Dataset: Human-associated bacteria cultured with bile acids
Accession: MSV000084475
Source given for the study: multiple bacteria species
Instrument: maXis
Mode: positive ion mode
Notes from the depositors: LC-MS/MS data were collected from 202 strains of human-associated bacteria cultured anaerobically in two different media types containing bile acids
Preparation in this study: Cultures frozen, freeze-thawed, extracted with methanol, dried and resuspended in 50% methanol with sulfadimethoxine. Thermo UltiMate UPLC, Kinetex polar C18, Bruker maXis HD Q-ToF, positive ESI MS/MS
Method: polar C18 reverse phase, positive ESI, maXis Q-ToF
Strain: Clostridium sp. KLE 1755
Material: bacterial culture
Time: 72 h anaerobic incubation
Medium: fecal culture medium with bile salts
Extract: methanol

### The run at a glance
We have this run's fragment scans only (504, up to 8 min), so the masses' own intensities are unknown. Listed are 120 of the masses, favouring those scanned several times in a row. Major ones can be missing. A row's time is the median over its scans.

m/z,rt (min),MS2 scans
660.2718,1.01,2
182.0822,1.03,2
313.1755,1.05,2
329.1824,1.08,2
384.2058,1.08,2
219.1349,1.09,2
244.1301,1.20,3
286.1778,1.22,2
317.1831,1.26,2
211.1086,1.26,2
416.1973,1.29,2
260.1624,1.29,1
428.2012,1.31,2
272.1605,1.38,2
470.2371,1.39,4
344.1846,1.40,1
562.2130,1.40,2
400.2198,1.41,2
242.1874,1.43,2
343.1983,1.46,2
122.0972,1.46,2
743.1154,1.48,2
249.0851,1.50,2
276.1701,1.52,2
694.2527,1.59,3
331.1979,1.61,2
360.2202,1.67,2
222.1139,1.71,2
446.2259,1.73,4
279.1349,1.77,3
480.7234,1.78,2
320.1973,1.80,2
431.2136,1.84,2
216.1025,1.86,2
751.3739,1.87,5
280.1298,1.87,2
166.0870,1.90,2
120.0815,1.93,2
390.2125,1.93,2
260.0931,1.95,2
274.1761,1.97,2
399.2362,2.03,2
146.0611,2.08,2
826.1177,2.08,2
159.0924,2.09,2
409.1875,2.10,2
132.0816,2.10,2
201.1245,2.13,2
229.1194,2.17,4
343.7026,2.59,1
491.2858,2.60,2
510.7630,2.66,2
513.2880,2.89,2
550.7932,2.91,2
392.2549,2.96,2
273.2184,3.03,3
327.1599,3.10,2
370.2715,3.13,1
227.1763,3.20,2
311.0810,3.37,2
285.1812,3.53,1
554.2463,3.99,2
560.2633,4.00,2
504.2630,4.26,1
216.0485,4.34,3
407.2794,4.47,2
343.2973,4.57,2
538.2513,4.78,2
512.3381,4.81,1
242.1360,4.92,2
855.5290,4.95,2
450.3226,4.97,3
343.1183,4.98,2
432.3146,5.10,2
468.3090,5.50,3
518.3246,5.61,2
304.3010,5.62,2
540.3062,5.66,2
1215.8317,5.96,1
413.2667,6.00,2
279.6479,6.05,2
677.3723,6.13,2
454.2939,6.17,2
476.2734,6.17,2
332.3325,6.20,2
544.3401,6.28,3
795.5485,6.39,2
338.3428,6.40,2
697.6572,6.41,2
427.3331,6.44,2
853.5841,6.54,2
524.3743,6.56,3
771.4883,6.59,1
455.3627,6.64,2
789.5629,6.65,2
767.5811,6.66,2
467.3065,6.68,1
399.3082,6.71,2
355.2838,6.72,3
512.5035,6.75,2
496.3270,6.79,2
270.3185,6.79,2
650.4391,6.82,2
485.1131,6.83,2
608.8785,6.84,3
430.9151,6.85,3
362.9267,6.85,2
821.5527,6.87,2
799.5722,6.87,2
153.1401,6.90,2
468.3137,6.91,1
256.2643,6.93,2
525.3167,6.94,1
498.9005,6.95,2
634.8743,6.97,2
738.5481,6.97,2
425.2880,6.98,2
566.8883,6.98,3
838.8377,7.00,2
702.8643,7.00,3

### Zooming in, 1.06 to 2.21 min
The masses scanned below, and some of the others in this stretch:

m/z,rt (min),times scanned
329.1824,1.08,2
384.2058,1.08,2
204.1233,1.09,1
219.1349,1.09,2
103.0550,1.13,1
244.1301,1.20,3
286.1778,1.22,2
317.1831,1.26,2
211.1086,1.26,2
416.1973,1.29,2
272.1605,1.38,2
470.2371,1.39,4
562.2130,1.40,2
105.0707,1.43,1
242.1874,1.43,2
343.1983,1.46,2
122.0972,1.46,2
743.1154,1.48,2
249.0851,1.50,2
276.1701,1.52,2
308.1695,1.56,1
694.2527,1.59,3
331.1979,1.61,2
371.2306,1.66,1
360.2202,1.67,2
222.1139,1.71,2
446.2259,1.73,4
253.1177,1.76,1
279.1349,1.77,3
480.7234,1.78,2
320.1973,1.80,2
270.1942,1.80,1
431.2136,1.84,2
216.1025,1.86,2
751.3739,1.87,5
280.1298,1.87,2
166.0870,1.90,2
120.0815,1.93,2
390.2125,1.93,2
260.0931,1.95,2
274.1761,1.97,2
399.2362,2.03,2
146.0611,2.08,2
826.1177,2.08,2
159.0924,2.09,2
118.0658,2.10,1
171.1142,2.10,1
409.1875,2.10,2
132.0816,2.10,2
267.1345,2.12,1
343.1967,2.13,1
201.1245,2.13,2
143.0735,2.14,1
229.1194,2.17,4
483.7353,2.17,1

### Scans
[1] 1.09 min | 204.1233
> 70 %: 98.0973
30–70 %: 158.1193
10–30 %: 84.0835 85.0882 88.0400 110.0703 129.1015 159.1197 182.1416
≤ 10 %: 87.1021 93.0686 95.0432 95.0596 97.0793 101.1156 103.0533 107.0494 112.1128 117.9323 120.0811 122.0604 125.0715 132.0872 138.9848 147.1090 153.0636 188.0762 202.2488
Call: Ion formula C9H18NO4+; adduct and structure open. Confidence 1.00. Likely class: Carboxylic acids and derivatives.
Assigned peaks:
- 88.0400 C3H6NO2+
- 98.0973 C6H12N+
- 103.0533 C8H7+
- 107.0494 C7H7O+
- 112.1128 C7H14N+
- 120.0811 C8H10N+
- 122.0604 C7H8NO+

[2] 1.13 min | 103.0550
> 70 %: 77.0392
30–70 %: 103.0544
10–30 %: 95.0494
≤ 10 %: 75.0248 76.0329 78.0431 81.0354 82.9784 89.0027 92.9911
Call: Ion formula C8H7+; adduct and structure open. Confidence 0.99.
Assigned peaks:
- 77.0392 C6H5+
- 103.0544 C8H7+ precursor

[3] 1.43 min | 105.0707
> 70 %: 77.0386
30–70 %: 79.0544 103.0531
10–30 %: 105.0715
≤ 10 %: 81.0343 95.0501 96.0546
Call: Ion formula C8H9+; adduct and structure open. Confidence 1.00.
Assigned peaks:
- 77.0386 C6H5+
- 79.0544 C6H7+

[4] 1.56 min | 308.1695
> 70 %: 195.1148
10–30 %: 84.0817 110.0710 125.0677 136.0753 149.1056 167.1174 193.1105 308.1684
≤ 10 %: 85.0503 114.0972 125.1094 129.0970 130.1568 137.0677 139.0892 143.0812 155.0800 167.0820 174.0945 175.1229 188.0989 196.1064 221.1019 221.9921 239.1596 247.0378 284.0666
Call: Small ions: 143.0812 C6H11N2O2+, 110.0710 C5H8N3+, 84.0817 C5H10N+. Commonly read as 110.0710 (histidine immonium), 84.0817 (lysine or pipecolate immonium), though other structures fit.

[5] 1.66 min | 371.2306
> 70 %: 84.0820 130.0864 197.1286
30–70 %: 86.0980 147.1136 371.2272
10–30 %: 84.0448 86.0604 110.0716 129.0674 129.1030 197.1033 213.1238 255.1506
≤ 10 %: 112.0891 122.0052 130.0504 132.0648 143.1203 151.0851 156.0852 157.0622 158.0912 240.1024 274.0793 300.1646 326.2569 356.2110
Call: Ion formula C17H31N4O5+; adduct and structure open. Confidence 1.00.
Assigned peaks:
- 84.0448 C4H6NO+
- 86.0604 C4H8NO+
- 110.0716 C5H8N3+
- 129.1030 C6H13N2O+
- 130.0504 C5H8NO3+
- 130.0864 C6H12NO2+
- 132.0648 C5H10NO3+
- 147.1136 C6H15N2O2+
- 197.1033 C8H13N4O2+
- 197.1286 C10H17N2O2+
- 213.1238 C10H17N2O3+
- 255.1506 C16H19N2O+
- 371.2272 C17H31N4O5+ precursor
Structure candidates, most likely first:
- Pyroglutamylisoleucyllysine, CCC(C)C(NC(=O)C1CCC(=O)N1)C(=O)NC(CCCCN)C(=O)O as [M+H]+ 0.20
- PyroGlu-Leu-Lys, CC(C)CC(NC(=O)C1CCC(=O)N1)C(=O)NC(CCCCN)C(=O)O as [M+H]+ 0.07
- glutamylisoleucyllysine, CCC(C)C(NC(=O)C(N)CCC(=O)O)C(=O)NC(CCCCN)C(=O)O as [M+H-H2O]+ 0.04
- glutamylleucyllysine, CC(C)CC(NC(=O)C(N)CCC(=O)O)C(=O)NC(CCCCN)C(=O)O as [M+H-H2O]+ 0.04
- something else 0.65

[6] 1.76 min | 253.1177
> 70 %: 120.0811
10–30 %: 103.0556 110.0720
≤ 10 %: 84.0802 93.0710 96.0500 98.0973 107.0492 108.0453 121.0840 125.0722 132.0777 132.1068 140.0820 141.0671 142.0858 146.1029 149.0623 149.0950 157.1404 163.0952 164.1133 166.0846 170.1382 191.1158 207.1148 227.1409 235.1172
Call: Likely formula C12H16N2O4 ([M+H]+, ion C12H17N2O4+). Confidence 0.96.
Assigned peaks:
- 84.0802 C5H10N+
- 120.0811 C8H10N+
Structure candidates for C12H16N2O4 [M+H]+, most likely first:
- H-Phe-Ser-OH, NC(Cc1ccccc1)C(=O)NC(CO)C(=O)O 0.07
- Ser-phe, NC(CO)C(=O)NC(Cc1ccccc1)C(=O)O 0.05
- something else 0.88

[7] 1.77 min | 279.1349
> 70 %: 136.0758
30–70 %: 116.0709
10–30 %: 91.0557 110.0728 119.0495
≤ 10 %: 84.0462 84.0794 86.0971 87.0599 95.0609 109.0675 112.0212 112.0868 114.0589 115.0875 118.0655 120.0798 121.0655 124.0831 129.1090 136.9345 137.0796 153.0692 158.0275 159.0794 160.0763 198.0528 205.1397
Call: tyrosyl-proline, NC(Cc1ccc(O)cc1)C(=O)N1CCCC1C(=O)O or a close isomer (C14H18N2O4, [M+H]+). Confidence 0.91.
Assigned peaks:
- 86.0971 C5H12N+
- 95.0609 C5H7N2+
- 115.0875 C5H11N2O+
- 116.0709 C5H10NO2+
- 118.0655 C8H8N+
- 119.0495 C8H7O+
- 120.0798 C8H10N+
- 136.0758 C8H10NO+
- 153.0692 C12H9+

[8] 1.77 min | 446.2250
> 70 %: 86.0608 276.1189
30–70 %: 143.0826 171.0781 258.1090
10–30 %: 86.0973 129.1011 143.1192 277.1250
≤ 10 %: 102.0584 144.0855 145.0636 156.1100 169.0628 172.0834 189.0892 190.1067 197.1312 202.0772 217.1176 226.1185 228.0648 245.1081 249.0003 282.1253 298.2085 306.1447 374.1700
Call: Likely formula C18H31N5O8 ([M+H]+, ion C18H32N5O8+). Confidence 0.94.
Assigned peaks:
- 86.0608 C4H8NO+
- 86.0973 C5H12N+
- 171.0781 C10H9N3+•
- 190.1067 C8H16NO4+
- 217.1176 C9H17N2O4+
- 226.1185 C10H16N3O3+
- 228.0648 C13H10NO3+
- 258.1090 C10H16N3O5+
- 276.1189 C10H18N3O6+
- 282.1253 C16H16N3O2+
- 298.2085 C10H28N5O5+
- 306.1447 C15H20N3O4+
Structure candidates for C18H31N5O8 [M+H]+, most likely first:
- CC(C)CC(NC(=O)CN)C(=O)N1CC(O)CC1C(=O)NCC(=O)NC(CO)C(=O)O (in silico) 0.07
- CCC(C)C(NC(=O)CN)C(=O)N1CC(O)CC1C(=O)NCC(=O)NC(CO)C(=O)O (in silico) 0.04
- something else 0.89

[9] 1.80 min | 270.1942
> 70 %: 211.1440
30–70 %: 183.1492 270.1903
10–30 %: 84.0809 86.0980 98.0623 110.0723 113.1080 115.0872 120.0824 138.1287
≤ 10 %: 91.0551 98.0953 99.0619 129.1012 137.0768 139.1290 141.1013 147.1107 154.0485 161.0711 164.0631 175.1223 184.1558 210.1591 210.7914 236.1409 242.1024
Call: Likely formula C12H23N5O2 ([M+H]+, ion C12H24N5O2+). Confidence 0.91. Likely class: Carboxylic acids and derivatives.
Assigned peaks:
- 84.0809 C5H10N+
- 91.0551 C7H7+
- 113.1080 C6H13N2+
- 115.0872 C5H11N2O+
- 138.1287 C9H16N+
- 175.1223 C11H15N2+
- 183.1492 C10H19N2O+
- 184.1558 C8H18N5+
- 210.1591 C11H20N3O+
- 211.1440 C11H19N2O2+
- 270.1903 C12H24N5O2+ precursor
Structure candidates for C12H23N5O2 [M+H]+, most likely first:
- cyclo(L-Leu-Arg), CC(C)CC1NC(=O)C(CCCNC(=N)N)NC1=O 0.49
- CCC(C)C1NC(=O)C(CCCNC(=N)N)NC1=O (in silico) 0.08
- something else 0.43

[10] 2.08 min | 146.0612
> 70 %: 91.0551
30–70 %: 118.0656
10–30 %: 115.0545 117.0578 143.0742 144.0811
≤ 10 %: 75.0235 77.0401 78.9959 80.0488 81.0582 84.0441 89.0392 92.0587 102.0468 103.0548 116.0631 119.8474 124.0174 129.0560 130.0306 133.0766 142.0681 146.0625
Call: Ion formula C9H8NO+; adduct and structure open. Confidence 1.00. Likely class: Indoles and derivatives.
Assigned peaks:
- 91.0551 C7H7+
- 117.0578 C8H7N+•
- 118.0656 C8H8N+

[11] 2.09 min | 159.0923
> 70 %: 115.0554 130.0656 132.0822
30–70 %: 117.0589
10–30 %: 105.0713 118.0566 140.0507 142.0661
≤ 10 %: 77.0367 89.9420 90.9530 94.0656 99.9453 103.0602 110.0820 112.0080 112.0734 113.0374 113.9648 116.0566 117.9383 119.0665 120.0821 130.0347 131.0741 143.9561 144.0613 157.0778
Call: Ion formula C10H11N2+; adduct and structure open. A better scan would help confirm this.

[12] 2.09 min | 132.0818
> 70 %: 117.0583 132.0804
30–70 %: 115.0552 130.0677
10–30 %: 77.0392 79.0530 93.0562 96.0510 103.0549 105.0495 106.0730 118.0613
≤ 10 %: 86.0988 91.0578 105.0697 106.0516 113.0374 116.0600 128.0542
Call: Losses from the precursor: NH3 to 115.0552. Small ions: 105.0697 C8H9+, 103.0549 C8H7+, 77.0392 C6H5+.

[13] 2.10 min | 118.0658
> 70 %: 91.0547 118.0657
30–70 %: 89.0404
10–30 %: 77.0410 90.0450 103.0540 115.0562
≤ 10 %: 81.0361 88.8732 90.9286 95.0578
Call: Ion formula C8H8N+; adduct and structure open. A better scan would help confirm this. Confidence 0.97.
Assigned peaks:
- 91.0547 C7H7+
- 118.0657 C8H8N+ precursor

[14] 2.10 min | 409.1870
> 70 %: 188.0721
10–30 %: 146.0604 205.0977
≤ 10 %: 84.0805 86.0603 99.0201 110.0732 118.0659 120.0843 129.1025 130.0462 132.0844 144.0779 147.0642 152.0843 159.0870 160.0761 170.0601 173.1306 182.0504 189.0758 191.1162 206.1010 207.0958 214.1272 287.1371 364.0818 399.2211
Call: Ion formula C22H25N4O4+; adduct and structure open.

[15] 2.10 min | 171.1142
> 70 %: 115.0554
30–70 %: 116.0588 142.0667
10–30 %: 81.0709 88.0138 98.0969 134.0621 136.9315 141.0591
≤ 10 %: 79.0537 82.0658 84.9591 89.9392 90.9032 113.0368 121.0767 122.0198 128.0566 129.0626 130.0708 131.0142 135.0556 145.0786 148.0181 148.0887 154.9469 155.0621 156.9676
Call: Tentative composition C8H15N2O2+. Much of the strong signal is not assigned to this ion.

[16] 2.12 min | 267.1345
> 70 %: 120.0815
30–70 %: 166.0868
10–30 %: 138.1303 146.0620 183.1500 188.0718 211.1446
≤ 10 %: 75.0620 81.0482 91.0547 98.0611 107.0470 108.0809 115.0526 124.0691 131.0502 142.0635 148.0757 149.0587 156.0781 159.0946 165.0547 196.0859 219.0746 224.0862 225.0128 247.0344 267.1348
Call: Tentative composition C13H19N2O4+. Confidence 0.54.
Assigned peaks:
- 91.0547 C7H7+
- 108.0809 C7H10N+
- 120.0815 C8H10N+
- 148.0757 C9H10NO+
- 149.0587 C9H9O2+
- 165.0547 C9H9O3+
- 166.0868 C9H12NO2+
- 183.1500 C10H19N2O+
- 211.1446 C11H19N2O2+
- 267.1348 C13H19N2O4+ precursor
Structure candidates for C13H18N2O4 [M+H]+, most likely first:
- H-Thr-Phe-OH, CC(O)C(N)C(=O)NC(Cc1ccccc1)C(=O)O 0.14
- something else 0.86

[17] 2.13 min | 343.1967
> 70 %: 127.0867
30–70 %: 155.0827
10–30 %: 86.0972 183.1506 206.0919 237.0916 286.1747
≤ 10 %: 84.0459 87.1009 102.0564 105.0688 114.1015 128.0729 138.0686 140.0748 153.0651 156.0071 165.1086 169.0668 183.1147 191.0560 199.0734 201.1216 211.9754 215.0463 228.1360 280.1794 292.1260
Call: Tentative composition C15H27N4O5+. A better scan would help confirm this. Confidence 0.72.
Assigned peaks:
- 86.0972 C5H12N+
- 127.0867 C6H11N2O+
- 153.0651 C7H9N2O2+
- 286.1747 C13H24N3O4+

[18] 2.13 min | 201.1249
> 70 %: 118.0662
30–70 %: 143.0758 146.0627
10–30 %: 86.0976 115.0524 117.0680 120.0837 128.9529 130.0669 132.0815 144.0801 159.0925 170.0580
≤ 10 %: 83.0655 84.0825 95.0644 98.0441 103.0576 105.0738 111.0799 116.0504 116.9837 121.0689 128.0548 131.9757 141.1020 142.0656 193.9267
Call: Small ions: 142.0656 C10H8N+, 132.0815 C9H10N+.

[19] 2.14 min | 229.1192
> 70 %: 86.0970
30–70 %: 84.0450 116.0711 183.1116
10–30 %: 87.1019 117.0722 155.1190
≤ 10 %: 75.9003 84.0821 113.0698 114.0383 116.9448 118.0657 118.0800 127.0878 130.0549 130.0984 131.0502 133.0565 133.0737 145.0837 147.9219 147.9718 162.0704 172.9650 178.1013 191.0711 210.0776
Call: Tentative composition C10H17N2O4+. Confidence 0.58.
Assigned peaks:
- 84.0450 C4H6NO+
- 86.0970 C5H12N+
- 116.0711 C5H10NO2+
- 118.0657 C8H8N+

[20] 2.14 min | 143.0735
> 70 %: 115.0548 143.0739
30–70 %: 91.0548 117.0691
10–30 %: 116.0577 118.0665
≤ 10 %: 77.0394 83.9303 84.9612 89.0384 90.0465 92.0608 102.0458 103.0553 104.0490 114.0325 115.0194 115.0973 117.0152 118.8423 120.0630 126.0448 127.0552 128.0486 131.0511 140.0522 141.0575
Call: Small ions: 128.0486 C9H6N+, 127.0552 C10H7+, 115.0548 C9H7+, 89.0384 C7H5+, 77.0394 C6H5+.

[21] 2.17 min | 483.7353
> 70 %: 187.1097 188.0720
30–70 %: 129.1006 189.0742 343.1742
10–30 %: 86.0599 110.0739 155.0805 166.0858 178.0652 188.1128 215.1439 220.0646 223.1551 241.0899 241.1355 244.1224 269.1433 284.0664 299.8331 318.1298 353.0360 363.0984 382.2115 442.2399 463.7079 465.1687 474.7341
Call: Small ions: 86.0599 C4H8NO+.

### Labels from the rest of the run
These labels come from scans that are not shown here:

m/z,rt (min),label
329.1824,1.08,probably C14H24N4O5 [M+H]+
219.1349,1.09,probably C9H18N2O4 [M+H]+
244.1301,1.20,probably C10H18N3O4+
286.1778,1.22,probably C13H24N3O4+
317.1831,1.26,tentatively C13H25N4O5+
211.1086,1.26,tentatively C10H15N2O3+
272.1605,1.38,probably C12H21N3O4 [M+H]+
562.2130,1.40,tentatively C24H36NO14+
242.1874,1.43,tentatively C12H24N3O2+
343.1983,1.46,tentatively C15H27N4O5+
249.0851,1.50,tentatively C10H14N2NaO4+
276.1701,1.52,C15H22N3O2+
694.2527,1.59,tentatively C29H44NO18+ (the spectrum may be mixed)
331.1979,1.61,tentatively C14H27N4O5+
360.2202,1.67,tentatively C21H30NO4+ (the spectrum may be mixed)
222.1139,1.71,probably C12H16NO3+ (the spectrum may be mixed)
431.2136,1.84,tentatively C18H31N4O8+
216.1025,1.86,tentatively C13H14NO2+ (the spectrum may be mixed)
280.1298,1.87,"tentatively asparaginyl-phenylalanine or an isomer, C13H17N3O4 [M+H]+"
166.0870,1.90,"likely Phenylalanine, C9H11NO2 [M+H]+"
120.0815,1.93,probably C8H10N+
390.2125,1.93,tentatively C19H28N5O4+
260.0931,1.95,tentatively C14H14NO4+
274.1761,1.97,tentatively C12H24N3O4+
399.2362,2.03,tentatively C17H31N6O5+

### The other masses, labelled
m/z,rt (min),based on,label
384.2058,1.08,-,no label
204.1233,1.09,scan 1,C9H18NO4+
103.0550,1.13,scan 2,C8H7+
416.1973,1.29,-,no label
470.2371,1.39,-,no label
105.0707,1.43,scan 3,C8H9+
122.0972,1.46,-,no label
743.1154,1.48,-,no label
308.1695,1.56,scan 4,no label
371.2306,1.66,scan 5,C17H31N4O5+
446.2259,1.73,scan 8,probably C18H31N5O8 [M+H]+
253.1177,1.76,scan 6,probably C12H16N2O4 [M+H]+
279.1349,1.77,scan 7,"tyrosyl-proline or an isomer, C14H18N2O4 [M+H]+"
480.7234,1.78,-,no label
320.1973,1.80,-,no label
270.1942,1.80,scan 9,probably C12H23N5O2 [M+H]+
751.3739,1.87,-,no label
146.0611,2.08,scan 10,C9H8NO+
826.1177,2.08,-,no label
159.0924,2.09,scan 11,probably C10H11N2+
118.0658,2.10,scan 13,probably C8H8N+
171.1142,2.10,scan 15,tentatively C8H15N2O2+ (the spectrum may be mixed)
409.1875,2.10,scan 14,probably C22H25N4O4+
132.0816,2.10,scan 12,no label
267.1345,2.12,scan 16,tentatively C13H19N2O4+
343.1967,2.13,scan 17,tentatively C15H27N4O5+
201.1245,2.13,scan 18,no label
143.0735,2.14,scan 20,no label
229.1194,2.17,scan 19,tentatively C10H17N2O4+
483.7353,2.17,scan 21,no label